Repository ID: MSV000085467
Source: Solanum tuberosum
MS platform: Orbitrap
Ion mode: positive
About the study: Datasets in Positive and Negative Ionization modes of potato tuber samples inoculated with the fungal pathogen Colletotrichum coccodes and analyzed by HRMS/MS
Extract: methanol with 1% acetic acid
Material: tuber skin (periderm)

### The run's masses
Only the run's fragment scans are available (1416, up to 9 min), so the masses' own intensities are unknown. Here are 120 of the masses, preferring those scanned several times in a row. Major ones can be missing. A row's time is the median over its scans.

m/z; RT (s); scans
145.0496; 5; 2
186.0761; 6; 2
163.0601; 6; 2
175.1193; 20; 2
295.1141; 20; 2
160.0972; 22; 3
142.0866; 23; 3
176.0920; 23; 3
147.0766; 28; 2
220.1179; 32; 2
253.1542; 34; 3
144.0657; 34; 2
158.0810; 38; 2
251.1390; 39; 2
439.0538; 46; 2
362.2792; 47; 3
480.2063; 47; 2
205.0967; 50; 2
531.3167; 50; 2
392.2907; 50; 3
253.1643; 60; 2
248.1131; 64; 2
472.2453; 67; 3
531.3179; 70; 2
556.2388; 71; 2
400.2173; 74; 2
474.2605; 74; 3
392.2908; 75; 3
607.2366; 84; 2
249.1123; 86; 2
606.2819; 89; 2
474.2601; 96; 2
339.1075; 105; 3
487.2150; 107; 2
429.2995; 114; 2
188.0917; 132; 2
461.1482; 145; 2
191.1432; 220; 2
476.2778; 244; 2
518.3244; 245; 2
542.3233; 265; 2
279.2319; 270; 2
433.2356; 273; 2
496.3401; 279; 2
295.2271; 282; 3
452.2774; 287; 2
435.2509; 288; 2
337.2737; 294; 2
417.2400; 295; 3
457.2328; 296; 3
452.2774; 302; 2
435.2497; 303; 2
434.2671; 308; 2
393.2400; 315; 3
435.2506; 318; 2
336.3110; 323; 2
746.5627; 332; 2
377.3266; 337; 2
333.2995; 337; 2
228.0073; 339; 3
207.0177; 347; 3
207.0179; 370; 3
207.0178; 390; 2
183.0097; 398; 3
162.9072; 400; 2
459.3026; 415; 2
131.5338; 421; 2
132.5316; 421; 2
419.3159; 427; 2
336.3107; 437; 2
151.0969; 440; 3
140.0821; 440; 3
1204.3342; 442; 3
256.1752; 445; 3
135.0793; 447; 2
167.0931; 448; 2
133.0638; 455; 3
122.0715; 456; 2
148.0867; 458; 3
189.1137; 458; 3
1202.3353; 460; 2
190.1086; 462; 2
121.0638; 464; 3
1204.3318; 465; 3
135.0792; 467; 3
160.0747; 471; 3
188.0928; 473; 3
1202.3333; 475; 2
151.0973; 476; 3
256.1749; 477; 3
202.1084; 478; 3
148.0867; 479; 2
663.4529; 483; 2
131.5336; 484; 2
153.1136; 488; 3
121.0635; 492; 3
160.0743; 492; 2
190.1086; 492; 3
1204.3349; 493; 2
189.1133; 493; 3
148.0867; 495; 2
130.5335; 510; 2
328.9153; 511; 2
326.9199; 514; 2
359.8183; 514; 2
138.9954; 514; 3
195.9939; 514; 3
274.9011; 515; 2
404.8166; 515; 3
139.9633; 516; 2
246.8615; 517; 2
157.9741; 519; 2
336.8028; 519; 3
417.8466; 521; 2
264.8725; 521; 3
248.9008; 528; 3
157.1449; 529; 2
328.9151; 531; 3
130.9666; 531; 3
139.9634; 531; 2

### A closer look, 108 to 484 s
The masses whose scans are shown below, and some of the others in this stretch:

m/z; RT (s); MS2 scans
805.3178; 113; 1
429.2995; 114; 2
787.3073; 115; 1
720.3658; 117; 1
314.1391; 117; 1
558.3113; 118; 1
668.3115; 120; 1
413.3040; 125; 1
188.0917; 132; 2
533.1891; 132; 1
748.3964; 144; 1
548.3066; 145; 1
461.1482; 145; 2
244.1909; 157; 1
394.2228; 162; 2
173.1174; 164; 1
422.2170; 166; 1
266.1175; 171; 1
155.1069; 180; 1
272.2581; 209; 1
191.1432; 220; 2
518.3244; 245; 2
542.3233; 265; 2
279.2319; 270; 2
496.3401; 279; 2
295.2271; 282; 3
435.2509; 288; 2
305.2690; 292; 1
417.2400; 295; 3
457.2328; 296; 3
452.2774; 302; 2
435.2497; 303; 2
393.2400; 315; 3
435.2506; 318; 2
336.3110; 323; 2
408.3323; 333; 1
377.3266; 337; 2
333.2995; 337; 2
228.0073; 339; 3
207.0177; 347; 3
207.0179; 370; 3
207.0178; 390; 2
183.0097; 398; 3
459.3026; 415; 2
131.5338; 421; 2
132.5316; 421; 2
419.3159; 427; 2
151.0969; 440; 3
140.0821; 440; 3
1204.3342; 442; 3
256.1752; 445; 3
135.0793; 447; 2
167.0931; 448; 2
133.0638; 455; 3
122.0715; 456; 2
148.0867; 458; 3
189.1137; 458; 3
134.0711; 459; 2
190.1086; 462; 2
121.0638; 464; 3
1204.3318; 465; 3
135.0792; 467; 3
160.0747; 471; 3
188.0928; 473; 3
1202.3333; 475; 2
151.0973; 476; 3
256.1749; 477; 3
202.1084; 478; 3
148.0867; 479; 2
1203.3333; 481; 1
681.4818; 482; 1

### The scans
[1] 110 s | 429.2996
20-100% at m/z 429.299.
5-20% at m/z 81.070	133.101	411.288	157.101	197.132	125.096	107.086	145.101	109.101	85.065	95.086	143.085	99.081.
The ion is C27H41O4+.
Peaks: 429.299 precursor | 197.132 C15H17+ | 157.101 C12H13+ | 145.101 C11H13+ | 143.085 C11H11+ | 133.101 C10H13+ | 125.096 C8H13O+ | 109.101 C8H13+ | 107.086 C8H11+ | 99.081 C6H11O+ | 95.086 C7H11+ | 85.065 C5H9O+ | 81.070 C6H9+

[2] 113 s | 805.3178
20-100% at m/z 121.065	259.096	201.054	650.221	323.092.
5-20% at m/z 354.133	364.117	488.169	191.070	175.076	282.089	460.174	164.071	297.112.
Likely formula C42H48N2O14 ([M+H]+, ion C42H49N2O14+). Class: Lignan glycosides.
Peaks: 650.221 C34H36NO12+ loss of C8H13NO2 | 364.117 C21H18NO5+ | 354.133 C20H20NO5+ | 323.092 C19H15O5+ | 297.112 C18H17O4+ | 259.096 C15H15O4+ | 201.054 C12H9O3+ | 191.070 C11H11O3+ | 175.076 C11H11O2+ | 164.071 C9H10NO2+ | 121.065 C8H9O+

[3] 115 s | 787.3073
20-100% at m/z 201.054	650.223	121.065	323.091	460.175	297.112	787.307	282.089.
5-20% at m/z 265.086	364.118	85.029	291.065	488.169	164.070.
Elutes with scan 2, and together they fit one molecule, C42H48N2O14, as [M+H]+ there and [M+H-H2O]+ here. So this ion is probably C42H47N2O13+.
Peaks: 787.307 precursor | 650.223 C34H36NO12+ loss of C8H11NO | 460.175 C27H26NO6+ | 364.118 C21H18NO5+ | 323.091 C19H15O5+ | 297.112 C18H17O4+ | 291.065 C18H11O4+ | 282.089 C17H14O4+• | 265.086 C17H13O3+ | 201.054 C12H9O3+ | 164.070 C9H10NO2+ | 121.065 C8H9O+ | 85.029 C4H5O2+

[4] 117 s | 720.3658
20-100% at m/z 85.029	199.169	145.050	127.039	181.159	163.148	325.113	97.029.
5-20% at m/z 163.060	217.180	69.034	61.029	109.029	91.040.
Likely formula C30H54O18 ([M+NH4]+, ion C30H58NO18+).
Peaks: 325.113 C12H21O10+ | 217.180 C12H25O3+ | 199.169 C12H23O2+ | 181.159 C12H21O+ | 163.148 C12H19+ | 163.060 C6H11O5+ | 145.050 C6H9O4+ | 127.039 C6H7O3+ | 109.029 C6H5O2+ | 97.029 C5H5O2+ | 91.040 C3H7O3+ | 85.029 C4H5O2+ | 69.034 C4H5O+ | 61.029 C2H5O2+

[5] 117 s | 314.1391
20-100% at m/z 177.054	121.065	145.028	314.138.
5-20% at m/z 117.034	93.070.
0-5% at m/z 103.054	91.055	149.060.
Level 2: feruloyltyramine | C18H19NO4 | [M+H]+ | COc1cc(C=CC(=O)NCCc2ccc(O)cc2)ccc1O. Belongs to Benzenoids > Phenols.
Peaks: 314.138 precursor | 177.054 C10H9O3+ feruloyl acylium | 149.060 C9H9O2+ from *C=Cc1ccc(O)c(OC)c1 | 145.028 C9H5O2+ loss of C9H15NO2 | 121.065 C8H9O+ from *CCc1ccc(O)cc1 | 117.034 C8H5O+ loss of C10H15NO3 | 103.054 C8H7+ | 93.070 C7H9+ | 91.055 C7H7+ benzyl/tropylium

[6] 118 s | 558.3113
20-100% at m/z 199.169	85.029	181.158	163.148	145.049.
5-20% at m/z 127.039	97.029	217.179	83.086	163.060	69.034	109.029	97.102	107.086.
Likely formula C24H44O13 ([M+NH4]+, ion C24H48NO13+).
Peaks: 217.179 C12H25O3+ | 199.169 C12H23O2+ | 181.158 C12H21O+ | 163.148 C12H19+ | 163.060 C6H11O5+ | 145.049 C6H9O4+ | 127.039 C6H7O3+ | 109.029 C6H5O2+ | 107.086 C8H11+ | 97.102 C7H13+ | 97.029 C5H5O2+ | 85.029 C4H5O2+ | 83.086 C6H11+ | 69.034 C4H5O+

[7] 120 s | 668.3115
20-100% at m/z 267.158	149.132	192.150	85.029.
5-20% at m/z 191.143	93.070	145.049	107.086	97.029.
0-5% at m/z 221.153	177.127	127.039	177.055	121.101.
Small ions: 149.132 C11H17+, 107.086 C8H11+, 97.029 C5H5O2+, 93.070 C7H9+, 85.029 C4H5O2+. Tentative formulas, best first: C29H50NO16+ 0.27; C33H50NO11S+ 0.12. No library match.

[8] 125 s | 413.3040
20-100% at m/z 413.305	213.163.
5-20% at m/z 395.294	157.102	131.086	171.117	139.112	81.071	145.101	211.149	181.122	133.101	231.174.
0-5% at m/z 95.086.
The ion is C27H41O3+.
Peaks: 413.305 precursor | 395.294 C27H39O2+ loss of H2O | 231.174 C16H23O+ loss of C11H18O2 | 213.163 C16H21+ | 211.149 C16H19+ | 181.122 C11H17O2+ | 171.117 C13H15+ | 157.102 C12H13+ | 145.101 C11H13+ | 139.112 C9H15O+ | 133.101 C10H13+ | 131.086 C10H11+ | 95.086 C7H11+ | 81.071 C6H9+

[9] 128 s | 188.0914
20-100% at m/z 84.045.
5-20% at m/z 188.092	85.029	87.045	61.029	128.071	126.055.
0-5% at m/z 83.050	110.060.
The ion is C8H14NO4+.
Peaks: 188.092 precursor | 128.071 C6H10NO2+ loss of C2H4O2 | 126.055 C6H8NO2+ loss of C2H6O2 | 87.045 C4H7O2+ loss of C4H7NO2 | 85.029 C4H5O2+ loss of C4H9NO2 | 84.045 C4H6NO+ loss of C4H8O3 | 61.029 C2H5O2+ loss of C6H9NO2
Possible structures for C8H15NO5 [M+H-H2O]+ (probability): 2-(Acetylamino)-2,6-Dideoxy-Alpha-Galactopyranose, CC(=O)NC1C(O)OC(C)C(O)C1O 44% | N-(3,4,5-trihydroxy-6-methyloxan-2-yl)acetamide, CC(=O)NC1OC(C)C(O)C(O)C1O 5% | something else 51%

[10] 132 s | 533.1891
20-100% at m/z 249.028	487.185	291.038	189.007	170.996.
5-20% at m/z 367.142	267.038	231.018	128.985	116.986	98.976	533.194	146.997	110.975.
Neutral losses: CH2O2 to 487.185. Formula: undetermined. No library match.

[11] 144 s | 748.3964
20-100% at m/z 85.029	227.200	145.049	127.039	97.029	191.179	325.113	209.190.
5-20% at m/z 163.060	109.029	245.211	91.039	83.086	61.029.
Likely formula C32H58O18 ([M+NH4]+, ion C32H62NO18+).
Peaks: 325.113 C12H21O10+ | 245.211 C14H29O3+ | 227.200 C14H27O2+ | 209.190 C14H25O+ | 163.060 C6H11O5+ | 145.049 C6H9O4+ | 127.039 C6H7O3+ | 109.029 C6H5O2+ | 97.029 C5H5O2+ | 91.039 C3H7O3+ | 85.029 C4H5O2+ | 83.086 C6H11+ | 61.029 C2H5O2+

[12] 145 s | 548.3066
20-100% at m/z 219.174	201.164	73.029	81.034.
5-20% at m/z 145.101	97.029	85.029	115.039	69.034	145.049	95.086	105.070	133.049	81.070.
Likely formula C26H42O11 ([M+NH4]+, ion C26H46NO11+).
Peaks: 219.174 C15H23O+ | 201.164 C15H21+ | 145.101 C11H13+ | 145.049 C6H9O4+ | 133.049 C5H9O4+ | 115.039 C5H7O3+ | 105.070 C8H9+ | 97.029 C5H5O2+ | 95.086 C7H11+ | 85.029 C4H5O2+ | 81.070 C6H9+ | 81.034 C5H5O+ | 73.029 C3H5O2+ | 69.034 C4H5O+

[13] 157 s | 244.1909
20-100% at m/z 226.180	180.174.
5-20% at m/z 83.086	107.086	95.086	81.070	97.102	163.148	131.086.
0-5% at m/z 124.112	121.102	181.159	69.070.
Likely formula C13H25NO3 ([M+H]+, ion C13H26NO3+). Class: Fatty Acyls.
Peaks: 226.180 C13H24NO2+ loss of H2O | 181.159 C12H21O+ loss of CH5NO2 | 180.174 C12H22N+ loss of CH2O2 + H2O | 163.148 C12H19+ | 131.086 C10H11+ | 124.112 C8H14N+ loss of C5H12O3 | 121.102 C9H13+ | 107.086 C8H11+ | 97.102 C7H13+ loss of C6H13NO3 | 95.086 C7H11+ loss of C6H15NO3 | 83.086 C6H11+ loss of C7H15NO3 | 81.070 C6H9+ loss of C7H17NO3 | 69.070 C5H9+ loss of C8H17NO3
Possible structures for C13H25NO3 [M+H]+ (probability): 13-amino-13-oxotridecanoic acid, NC(=O)CCCCCCCCCCCC(=O)O (in silico) 21% | something else 79%

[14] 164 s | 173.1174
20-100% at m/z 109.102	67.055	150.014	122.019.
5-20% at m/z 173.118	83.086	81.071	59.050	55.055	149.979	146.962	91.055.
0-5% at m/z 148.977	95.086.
Likely formula C9H16O3 ([M+H]+, ion C9H17O3+).
Peaks: 173.118 precursor | 109.102 C8H13+ loss of CH2O2 + H2O | 95.086 C7H11+ loss of C2H6O3 | 91.055 C7H7+ | 83.086 C6H11+ loss of C3H6O3 | 81.071 C6H9+ loss of C3H8O3 | 67.055 C5H7+ loss of C4H10O3 | 59.050 C3H7O+ loss of C6H10O2 | 55.055 C4H7+ loss of C5H10O3
Possible structures for C9H16O3 [M+H]+ (probability): FA 9:1+1O, O=CCCCCCCCC(=O)O 11% | something else 89%

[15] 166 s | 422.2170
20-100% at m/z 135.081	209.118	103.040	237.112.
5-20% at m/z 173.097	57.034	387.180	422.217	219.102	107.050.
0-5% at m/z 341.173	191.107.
Likely formula C22H28O7 ([M+NH4]+, ion C22H32NO7+). Class: Benzene and substituted derivatives.
Peaks: 422.217 precursor | 387.180 C22H27O6+ loss of H2O + NH3 | 237.112 C13H17O4+ loss of C9H15NO3 | 219.102 C13H15O3+ | 209.118 C12H17O3+ | 173.097 C12H13O+ | 135.081 C9H11O+ | 107.050 C7H7O+ | 103.040 C4H7O3+ | 57.034 C3H5O+
Possible structures for C22H28O7 [M+NH4]+ (probability): CC(C)(c1ccc(OCC(O)CO)cc1)c1ccc(OCC(O)COC=O)cc1 (in silico) 19% | CC(C)(c1ccc(OCC(O)CO)cc1)c1ccc(OCC(CO)OC=O)cc1 (in silico) 3% | something else 78%

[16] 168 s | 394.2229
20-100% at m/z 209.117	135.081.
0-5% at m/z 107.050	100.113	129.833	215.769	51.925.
C21H28O6, seen as [M+NH4]+; assigned to Bisphenol A bis(2,3-dihydroxypropyl) ether, CC(C)(c1ccc(OCC(O)CO)cc1)c1ccc(OCC(O)CO)cc1. Class: Benzene and substituted derivatives.
Peaks: 209.117 C12H17O3+ from *C(C)(C)c1ccc(OCC(O)CO)cc1 | 135.081 C9H11O+ | 107.050 C7H7O+
Possible structures for C21H28O6 [M+NH4]+ (probability): Bisphenol A bis(2,3-dihydroxypropyl) ether, CC(C)(c1ccc(OCC(O)CO)cc1)c1ccc(OCC(O)CO)cc1 93% | something else 7%

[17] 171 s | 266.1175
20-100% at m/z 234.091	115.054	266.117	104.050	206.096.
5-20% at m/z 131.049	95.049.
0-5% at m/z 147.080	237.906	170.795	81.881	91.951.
The ion is C17H16NO2+.
Peaks: 266.117 precursor | 234.091 C16H12NO+ loss of CH4O | 206.096 C15H12N+ loss of C2H4O2 | 147.080 C10H11O+ loss of C7H5NO | 131.049 C9H7O+ loss of C8H9NO | 115.054 C9H7+ loss of C8H9NO2 | 104.050 C7H6N+ loss of C10H10O2 | 95.049 C6H7O+ loss of C11H9NO

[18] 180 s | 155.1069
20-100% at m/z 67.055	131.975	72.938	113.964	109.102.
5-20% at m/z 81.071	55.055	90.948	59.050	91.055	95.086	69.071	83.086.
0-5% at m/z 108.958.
Likely formula C9H14O2 ([M+H]+, ion C9H15O2+).
Peaks: 109.102 C8H13+ loss of CH2O2 | 95.086 C7H11+ loss of C2H4O2 | 91.055 C7H7+ | 83.086 C6H11+ loss of C3H4O2 | 81.071 C6H9+ loss of C3H6O2 | 69.071 C5H9+ loss of C4H6O2 | 67.055 C5H7+ loss of C4H8O2 | 59.050 C3H7O+ loss of C6H8O | 55.055 C4H7+ loss of C5H8O2

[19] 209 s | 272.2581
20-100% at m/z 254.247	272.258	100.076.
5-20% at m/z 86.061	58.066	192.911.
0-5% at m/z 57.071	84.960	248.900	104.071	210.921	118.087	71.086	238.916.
Likely formula C16H33NO2 ([M+H]+, ion C16H34NO2+).
Peaks: 272.258 precursor | 254.247 C16H32NO+ loss of H2O | 100.076 C5H10NO+ loss of C11H24O | 86.061 C4H8NO+ loss of C12H26O | 58.066 C3H8N+ | 57.071 C4H9+
Possible structures for C16H33NO2 [M+H]+ (probability): CCCCCCCCCCCCN1CCOC(O)C1 (in silico) 11% | something else 89%

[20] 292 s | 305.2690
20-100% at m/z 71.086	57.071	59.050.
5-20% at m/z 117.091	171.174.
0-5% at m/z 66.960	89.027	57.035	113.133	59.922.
Likely formula C17H36O4 ([M+H]+, ion C17H37O4+). Class: Organooxygen compounds.
Peaks: 171.174 C11H23O+ loss of C6H14O3 | 117.091 C6H13O2+ loss of C11H24O2 | 113.133 C8H17+ loss of C9H20O4 | 71.086 C5H11+ | 59.050 C3H7O+ | 57.071 C4H9+ | 57.035 C3H5O+
Possible structures for C17H36O4 [M+H]+ (probability): CCCCC(CC)COCC(C)OCC(C)OCC(C)O 16% | 2-[2-(2-undecoxyethoxy)ethoxy]ethanol, CCCCCCCCCCCOCCOCCOCCO 15% | 2-[2-[2-(2-ethylhexoxy)propoxy]propoxy]propan-1-ol, CCCCC(CC)COC(C)COC(C)COC(C)CO 7% | 1-[1-(1-octoxypropan-2-yloxy)propan-2-yloxy]propan-2-ol, CCCCCCCCOCC(C)OCC(C)OCC(C)O 5% | something else 57%

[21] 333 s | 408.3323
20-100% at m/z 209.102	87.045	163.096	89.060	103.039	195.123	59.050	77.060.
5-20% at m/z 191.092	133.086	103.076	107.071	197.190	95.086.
Likely formula C21H42O6 ([M+NH4]+, ion C21H46NO6+).
Peaks: 209.102 C8H17O6+ loss of C13H29N | 197.190 C13H25O+ | 195.123 C8H19O5+ | 191.092 C8H15O5+ | 163.096 C7H15O4+ | 107.071 C4H11O3+ | 103.076 C5H11O2+ | 103.039 C4H7O3+ | 95.086 C7H11+ | 87.045 C4H7O2+ | 77.060 C3H9O2+ | 59.050 C3H7O+

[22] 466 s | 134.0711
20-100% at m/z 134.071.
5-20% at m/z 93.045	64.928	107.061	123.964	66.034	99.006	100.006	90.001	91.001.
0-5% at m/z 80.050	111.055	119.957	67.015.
The ion is C7H8N3+.

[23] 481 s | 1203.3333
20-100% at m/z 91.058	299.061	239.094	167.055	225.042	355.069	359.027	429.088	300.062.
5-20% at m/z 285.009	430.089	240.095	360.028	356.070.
Likely siloxane background ion.

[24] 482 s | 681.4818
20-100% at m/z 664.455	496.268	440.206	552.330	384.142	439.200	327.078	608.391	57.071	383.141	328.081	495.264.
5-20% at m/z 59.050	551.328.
Ion formula probably C42H67NO4P+. The selected precursor is its M+1 isotope peak.

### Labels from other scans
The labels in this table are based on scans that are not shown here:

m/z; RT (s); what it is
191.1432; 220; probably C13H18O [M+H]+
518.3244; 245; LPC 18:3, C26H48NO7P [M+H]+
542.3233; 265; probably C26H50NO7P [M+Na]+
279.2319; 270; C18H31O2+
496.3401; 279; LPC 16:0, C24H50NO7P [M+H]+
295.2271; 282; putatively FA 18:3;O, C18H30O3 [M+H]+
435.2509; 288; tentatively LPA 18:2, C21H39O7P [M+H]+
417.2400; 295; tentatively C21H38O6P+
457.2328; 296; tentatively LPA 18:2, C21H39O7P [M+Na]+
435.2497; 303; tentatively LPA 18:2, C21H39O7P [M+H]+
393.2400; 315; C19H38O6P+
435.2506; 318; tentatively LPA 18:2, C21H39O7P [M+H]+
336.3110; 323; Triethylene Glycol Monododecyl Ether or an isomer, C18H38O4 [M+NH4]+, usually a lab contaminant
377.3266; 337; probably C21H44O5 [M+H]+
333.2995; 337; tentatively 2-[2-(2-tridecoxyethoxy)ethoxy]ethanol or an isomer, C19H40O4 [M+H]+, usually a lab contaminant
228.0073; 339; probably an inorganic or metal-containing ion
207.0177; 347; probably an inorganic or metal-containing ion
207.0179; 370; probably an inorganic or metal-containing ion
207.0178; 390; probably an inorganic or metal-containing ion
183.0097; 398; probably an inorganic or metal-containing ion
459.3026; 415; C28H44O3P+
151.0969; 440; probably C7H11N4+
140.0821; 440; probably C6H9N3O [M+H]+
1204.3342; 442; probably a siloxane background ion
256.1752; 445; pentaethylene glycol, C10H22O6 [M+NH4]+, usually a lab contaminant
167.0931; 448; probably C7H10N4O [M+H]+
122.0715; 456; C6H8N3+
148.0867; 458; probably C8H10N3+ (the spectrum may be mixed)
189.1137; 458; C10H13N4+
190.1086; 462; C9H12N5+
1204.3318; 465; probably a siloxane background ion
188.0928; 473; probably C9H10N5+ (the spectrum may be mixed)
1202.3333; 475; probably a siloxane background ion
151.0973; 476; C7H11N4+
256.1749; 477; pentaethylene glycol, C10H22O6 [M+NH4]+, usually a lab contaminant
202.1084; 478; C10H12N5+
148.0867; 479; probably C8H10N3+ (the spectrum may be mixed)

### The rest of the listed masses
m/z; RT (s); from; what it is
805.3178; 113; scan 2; probably C42H48N2O14 [M+H]+
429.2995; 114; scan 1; C27H41O4+
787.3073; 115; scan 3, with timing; probably [M+H-H2O]+ of the molecule that gives 805.3178 (C42H48N2O14)
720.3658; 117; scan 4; probably C30H54O18 [M+NH4]+
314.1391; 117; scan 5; putatively feruloyltyramine, C18H19NO4 [M+H]+
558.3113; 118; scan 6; probably C24H44O13 [M+NH4]+
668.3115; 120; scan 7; unlabelled
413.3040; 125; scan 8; C27H41O3+
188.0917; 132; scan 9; C8H14NO4+
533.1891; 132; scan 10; unlabelled
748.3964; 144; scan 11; probably C32H58O18 [M+NH4]+
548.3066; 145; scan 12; probably C26H42O11 [M+NH4]+
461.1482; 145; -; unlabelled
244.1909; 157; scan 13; probably C13H25NO3 [M+H]+
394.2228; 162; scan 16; Bisphenol A bis(2,3-dihydroxypropyl) ether, C21H28O6 [M+NH4]+, usually a lab contaminant
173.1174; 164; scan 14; probably C9H16O3 [M+H]+
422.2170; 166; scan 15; probably C22H28O7 [M+NH4]+
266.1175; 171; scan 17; C17H16NO2+
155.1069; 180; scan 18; probably C9H14O2 [M+H]+
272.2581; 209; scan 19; probably C16H33NO2 [M+H]+
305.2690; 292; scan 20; probably C17H36O4 [M+H]+
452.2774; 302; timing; probably [M+NH4]+ of the molecule that gives 435.2497 (tentatively LPA 18:2)
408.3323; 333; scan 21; probably C21H42O6 [M+NH4]+
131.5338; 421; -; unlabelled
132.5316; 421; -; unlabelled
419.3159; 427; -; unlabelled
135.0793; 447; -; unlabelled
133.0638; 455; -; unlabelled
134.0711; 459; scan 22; probably C7H8N3+
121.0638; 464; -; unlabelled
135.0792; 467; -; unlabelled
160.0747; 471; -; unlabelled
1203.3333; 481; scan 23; probably a siloxane background ion
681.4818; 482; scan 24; perhaps an isotope peak of C42H67NO4P+

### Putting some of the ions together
- At 113 s, 2 masses probably come from one molecule, C42H48N2O14: 805.3178 [M+H]+ and 787.3073 [M+H-H2O]+.
- At 303 s, 2 masses probably come from one molecule, tentatively LPA 18:2 (C21H39O7P): 435.2497 [M+H]+ and 452.2774 [M+NH4]+.